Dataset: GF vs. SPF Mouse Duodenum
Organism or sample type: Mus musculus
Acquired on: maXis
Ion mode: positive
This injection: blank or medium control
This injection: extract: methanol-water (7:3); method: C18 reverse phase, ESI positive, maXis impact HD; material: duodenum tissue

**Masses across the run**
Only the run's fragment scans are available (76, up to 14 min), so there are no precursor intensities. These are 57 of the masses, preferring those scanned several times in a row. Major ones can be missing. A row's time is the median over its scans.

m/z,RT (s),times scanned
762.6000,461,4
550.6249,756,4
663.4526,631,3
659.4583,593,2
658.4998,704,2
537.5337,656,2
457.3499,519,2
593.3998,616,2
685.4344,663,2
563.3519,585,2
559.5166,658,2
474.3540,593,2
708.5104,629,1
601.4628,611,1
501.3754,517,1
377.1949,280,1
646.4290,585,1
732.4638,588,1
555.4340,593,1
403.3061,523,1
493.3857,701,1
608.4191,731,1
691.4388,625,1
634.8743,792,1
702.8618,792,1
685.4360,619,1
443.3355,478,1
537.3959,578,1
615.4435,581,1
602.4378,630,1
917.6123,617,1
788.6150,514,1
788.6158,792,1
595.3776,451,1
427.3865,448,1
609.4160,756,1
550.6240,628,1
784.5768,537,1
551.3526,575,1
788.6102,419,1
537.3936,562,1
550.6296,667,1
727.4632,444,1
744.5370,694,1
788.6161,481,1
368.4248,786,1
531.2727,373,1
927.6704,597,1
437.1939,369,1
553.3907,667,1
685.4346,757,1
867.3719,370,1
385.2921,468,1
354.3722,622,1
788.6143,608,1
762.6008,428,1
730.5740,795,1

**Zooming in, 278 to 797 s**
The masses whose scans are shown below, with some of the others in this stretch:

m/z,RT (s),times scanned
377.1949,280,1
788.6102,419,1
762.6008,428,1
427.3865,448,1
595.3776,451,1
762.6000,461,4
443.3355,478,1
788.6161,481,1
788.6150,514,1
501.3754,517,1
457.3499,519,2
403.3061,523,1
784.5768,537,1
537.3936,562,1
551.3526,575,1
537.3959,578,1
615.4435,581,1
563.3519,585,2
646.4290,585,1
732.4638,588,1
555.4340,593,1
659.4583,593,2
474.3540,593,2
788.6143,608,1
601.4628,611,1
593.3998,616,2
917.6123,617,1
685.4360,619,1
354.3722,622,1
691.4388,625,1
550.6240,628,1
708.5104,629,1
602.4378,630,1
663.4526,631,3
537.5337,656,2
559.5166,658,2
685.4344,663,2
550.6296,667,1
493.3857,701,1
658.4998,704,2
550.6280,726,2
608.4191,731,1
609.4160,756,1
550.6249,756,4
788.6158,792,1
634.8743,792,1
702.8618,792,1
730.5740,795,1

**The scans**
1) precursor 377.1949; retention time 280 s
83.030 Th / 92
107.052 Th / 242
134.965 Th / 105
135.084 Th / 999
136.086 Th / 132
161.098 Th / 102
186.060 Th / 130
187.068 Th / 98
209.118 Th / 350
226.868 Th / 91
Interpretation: Ion formula C21H29O6+; adduct and structure open. Much of the strong signal is not assigned to this ion.

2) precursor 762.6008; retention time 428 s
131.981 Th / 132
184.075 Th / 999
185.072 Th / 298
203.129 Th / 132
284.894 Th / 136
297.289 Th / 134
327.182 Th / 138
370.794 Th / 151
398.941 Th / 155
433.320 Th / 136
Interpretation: Likely formula C42H84NO8P ([M+H]+, ion C42H85NO8P+).

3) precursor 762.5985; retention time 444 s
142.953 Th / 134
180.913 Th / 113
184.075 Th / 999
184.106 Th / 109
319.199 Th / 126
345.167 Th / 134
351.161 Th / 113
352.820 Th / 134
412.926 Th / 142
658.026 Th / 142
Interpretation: Probably PC 34:0, C42H84NO8P, as [M+H]+.

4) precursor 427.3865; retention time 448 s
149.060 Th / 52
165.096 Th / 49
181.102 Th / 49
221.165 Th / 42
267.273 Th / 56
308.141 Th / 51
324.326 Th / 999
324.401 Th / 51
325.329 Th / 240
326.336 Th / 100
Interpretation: Likely formula C25H50N2O3 ([M+H]+, ion C25H51N2O3+). This scan alone may not settle the call. Estimated probability 0.84.
Ranked candidates for C25H50N2O3 [M+H]+: carboxymethyl-dimethyl-[3-(octadecanoylamino)propyl]azanium, CCCCCCCCCCCCCCCCCC(=O)NCCC[N+](C)(C)CC(=O)[O-], p=0.31; CC(C)CCCCCCCCCCCCCCC(=O)NCCC[N+](C)(C)CC(=O)[O-], p=0.06; something else, p=0.63
Annotated peaks: 149.060 C9H9O2+; 221.165 C13H21N2O+; 324.326 C21H42NO+

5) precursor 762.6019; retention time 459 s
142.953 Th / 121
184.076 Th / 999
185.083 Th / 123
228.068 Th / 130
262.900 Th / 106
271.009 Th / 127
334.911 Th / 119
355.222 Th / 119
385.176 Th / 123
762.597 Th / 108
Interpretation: Probably PC 34:0, C42H84NO8P, as [M+H]+. Estimated probability 0.75.
Annotated peaks: 142.953 C4O4P+; 184.076 C12H10NO+; 185.083 C12H11NO+•; 385.176 C19H30O6P+; 762.597 C42H85NO8P+ precursor

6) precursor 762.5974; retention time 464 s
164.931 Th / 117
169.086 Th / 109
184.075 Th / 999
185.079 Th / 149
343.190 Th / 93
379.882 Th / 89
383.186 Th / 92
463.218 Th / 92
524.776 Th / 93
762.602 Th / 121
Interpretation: Lipid: PC 34:0 (C42H84NO8P, [M+H]+).
Annotated peaks: 169.086 C9H13O3+; 184.075 C12H10NO+; 762.602 C42H85NO8P+ precursor

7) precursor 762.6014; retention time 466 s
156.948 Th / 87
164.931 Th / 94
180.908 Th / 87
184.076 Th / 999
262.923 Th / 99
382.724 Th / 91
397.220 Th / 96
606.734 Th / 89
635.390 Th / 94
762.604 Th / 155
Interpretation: Probably PC 34:0, C42H84NO8P, as [M+H]+. Estimated probability 0.75.
Annotated peaks: 184.076 C12H10NO+; 762.604 C42H85NO8P+ precursor

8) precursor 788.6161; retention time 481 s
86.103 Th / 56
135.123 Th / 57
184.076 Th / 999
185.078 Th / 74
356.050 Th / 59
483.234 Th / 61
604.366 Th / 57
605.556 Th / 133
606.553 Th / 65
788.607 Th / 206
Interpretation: Likely formula C44H86NO8P ([M+H]+, ion C44H87NO8P+). Estimated probability 0.91. Class: Glycerophospholipids.
Annotated peaks: 184.076 C12H10NO+; 605.556 C42H71NO+•; 788.607 C44H87NO8P+ precursor

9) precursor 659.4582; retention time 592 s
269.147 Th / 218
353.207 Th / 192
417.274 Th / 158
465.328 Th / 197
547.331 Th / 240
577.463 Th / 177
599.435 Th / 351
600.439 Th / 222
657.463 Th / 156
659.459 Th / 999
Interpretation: Ion formula probably C36H64N2NaO7+. The call may need more than this one scan.

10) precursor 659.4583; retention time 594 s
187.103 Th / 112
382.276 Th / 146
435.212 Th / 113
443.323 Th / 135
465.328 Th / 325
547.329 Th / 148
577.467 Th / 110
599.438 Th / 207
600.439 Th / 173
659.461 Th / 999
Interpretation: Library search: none. No confident formula. Neutral losses: C2H4O2 to 599.438.

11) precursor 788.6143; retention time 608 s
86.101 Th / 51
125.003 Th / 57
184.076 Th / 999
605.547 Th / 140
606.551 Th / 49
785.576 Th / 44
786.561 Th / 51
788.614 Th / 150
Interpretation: Likely formula C44H86NO8P ([M+H]+, ion C44H87NO8P+). Estimated probability 0.98. Class: Glycerophospholipids.
Annotated peaks: 184.076 C12H10NO+; 788.614 C44H87NO8P+ precursor

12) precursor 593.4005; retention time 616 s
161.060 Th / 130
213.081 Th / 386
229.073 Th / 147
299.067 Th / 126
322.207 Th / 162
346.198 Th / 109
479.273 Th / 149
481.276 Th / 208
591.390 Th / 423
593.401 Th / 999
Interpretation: Ion formula probably C32H58NaO8+. This scan alone may not settle the call.

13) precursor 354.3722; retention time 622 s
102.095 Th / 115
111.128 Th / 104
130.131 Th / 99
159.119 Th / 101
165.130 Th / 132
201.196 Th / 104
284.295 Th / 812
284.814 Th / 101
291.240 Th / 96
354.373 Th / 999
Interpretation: Likely formula C23H47NO ([M+H]+, ion C23H48NO+).

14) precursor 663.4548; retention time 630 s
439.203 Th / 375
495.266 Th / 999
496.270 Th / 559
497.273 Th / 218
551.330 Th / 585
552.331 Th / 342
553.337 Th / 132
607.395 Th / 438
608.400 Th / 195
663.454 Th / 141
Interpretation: Tentatively Tris(2,4-di-tert-butylphenyl)phosphate, CC(C)(C)c1ccc(OP(=O)(Oc2ccc(C(C)(C)C)cc2C(C)(C)C)Oc2ccc(C(C)(C)C)cc2C(C)(C)C)c(C(C)(C)C)c1 or a related isomer (C42H63O4P, [M+H]+). This scan alone may not settle the call. Estimated probability 0.55.
Ranked candidates for C42H63O4P [M+H]+: Tris(2,4-di-tert-butylphenyl)phosphate, CC(C)(C)c1ccc(OP(=O)(Oc2ccc(C(C)(C)C)cc2C(C)(C)C)Oc2ccc(C(C)(C)C)cc2C(C)(C)C)c(C(C)(C)C)c1, p=0.19; something else, p=0.81
Annotated peaks: 439.203 C26H32O4P+; 495.266 C30H40O4P+; 551.330 C34H48O4P+; 663.454 C42H64O4P+ precursor

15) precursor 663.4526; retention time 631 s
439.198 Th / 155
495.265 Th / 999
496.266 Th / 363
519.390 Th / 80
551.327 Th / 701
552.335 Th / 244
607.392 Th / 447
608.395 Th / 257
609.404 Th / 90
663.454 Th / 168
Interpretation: Likely Tris(2,4-di-tert-butylphenyl)phosphate, CC(C)(C)c1ccc(OP(=O)(Oc2ccc(C(C)(C)C)cc2C(C)(C)C)Oc2ccc(C(C)(C)C)cc2C(C)(C)C)c(C(C)(C)C)c1 (C42H63O4P, [M+H]+). Estimated probability 0.79. Class: Organic phosphoric acids and derivatives.
Ranked candidates for C42H63O4P [M+H]+: Tris(2,4-di-tert-butylphenyl)phosphate, CC(C)(C)c1ccc(OP(=O)(Oc2ccc(C(C)(C)C)cc2C(C)(C)C)Oc2ccc(C(C)(C)C)cc2C(C)(C)C)c(C(C)(C)C)c1, p=0.79; something else, p=0.21
Annotated peaks: 495.265 C30H40O4P+; 551.327 C34H48O4P+; 552.335 C34H49O4P+•; 607.392 C38H56O4P+ loss of C4H8; 609.404 C38H58O4P+ loss of C4H6; 663.454 C42H64O4P+ precursor

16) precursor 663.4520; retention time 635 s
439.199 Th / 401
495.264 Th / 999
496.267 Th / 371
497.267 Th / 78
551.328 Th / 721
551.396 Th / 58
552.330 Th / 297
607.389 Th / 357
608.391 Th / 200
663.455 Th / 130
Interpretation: [M+H]+, C42H63O4P, CC(C)(C)c1ccc(OP(=O)(Oc2ccc(C(C)(C)C)cc2C(C)(C)C)Oc2ccc(C(C)(C)C)cc2C(C)(C)C)c(C(C)(C)C)c1, Tris(2,4-di-tert-butylphenyl)phosphate [level 2]. (Organic acids and derivatives > Organic phosphoric acids and derivatives).
Annotated peaks: 495.264 C30H40O4P+; 551.328 C34H48O4P+; 607.389 C38H56O4P+ loss of C4H8; 663.455 C42H64O4P+ precursor

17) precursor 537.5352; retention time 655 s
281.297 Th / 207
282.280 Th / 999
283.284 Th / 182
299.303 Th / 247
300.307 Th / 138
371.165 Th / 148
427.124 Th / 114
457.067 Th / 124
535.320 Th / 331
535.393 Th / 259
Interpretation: Ion formula probably C34H69N2O2+.

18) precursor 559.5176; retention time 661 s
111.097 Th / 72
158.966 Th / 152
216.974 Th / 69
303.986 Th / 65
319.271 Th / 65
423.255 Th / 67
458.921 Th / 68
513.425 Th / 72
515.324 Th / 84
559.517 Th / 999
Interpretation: Ion formula probably C34H68N2NaO2+. Another ion of the same compound would help confirm this.

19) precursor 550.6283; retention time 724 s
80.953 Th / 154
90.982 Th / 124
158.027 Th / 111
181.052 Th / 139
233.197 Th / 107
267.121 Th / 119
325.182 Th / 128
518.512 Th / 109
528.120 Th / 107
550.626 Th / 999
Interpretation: Ion formula probably C38H80N+. Much of the strong signal is not assigned to this ion.

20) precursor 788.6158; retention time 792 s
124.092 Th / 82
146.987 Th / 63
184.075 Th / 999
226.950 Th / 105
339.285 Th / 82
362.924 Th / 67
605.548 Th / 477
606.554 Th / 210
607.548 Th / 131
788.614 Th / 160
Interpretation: Likely formula C44H86NO8P ([M+H]+, ion C44H87NO8P+). Estimated probability 0.81. Class: Glycerophospholipids.
Annotated peaks: 184.075 C12H10NO+; 605.548 C39H73O4+; 788.614 C44H87NO8P+ precursor

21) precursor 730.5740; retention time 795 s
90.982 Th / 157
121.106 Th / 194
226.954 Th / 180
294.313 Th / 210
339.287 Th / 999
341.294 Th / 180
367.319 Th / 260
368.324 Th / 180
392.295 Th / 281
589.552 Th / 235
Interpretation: Ion formula C41H81NO7P+; adduct and structure open.

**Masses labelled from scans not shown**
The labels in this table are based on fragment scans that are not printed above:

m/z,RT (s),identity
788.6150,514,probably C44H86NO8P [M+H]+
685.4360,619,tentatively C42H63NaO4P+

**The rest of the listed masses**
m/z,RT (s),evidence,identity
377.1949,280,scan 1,probably C21H29O6+ (the spectrum may be mixed)
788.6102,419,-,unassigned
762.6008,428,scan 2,probably C42H84NO8P [M+H]+
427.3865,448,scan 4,probably C25H50N2O3 [M+H]+
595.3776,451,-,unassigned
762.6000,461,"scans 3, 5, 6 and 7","likely PC 34:0, C42H84NO8P [M+H]+"
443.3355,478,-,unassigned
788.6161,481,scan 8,probably C44H86NO8P [M+H]+
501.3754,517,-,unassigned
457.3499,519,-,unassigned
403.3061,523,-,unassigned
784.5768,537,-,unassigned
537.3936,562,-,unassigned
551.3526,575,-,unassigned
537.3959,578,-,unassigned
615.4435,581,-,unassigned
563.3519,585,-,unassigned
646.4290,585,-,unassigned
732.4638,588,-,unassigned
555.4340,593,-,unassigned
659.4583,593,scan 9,tentatively C36H64N2NaO7+
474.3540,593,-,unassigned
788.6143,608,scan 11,probably C44H86NO8P [M+H]+
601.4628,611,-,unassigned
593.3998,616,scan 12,tentatively C32H58NaO8+
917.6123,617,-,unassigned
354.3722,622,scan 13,probably C23H47NO [M+H]+
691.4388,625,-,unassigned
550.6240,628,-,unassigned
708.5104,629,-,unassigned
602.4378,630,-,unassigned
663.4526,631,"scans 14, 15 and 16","likely Tris(2,4-di-tert-butylphenyl)phosphate, C42H63O4P [M+H]+, usually a lab contaminant"
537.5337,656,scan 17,tentatively C34H69N2O2+
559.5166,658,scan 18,tentatively C34H68N2NaO2+
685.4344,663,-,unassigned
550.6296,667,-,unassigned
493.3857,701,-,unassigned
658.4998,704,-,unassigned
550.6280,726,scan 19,tentatively C38H80N+ (the spectrum may be mixed)
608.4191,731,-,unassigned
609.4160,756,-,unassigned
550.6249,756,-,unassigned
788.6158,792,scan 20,probably C44H86NO8P [M+H]+
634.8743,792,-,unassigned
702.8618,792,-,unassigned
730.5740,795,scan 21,probably C41H81NO7P+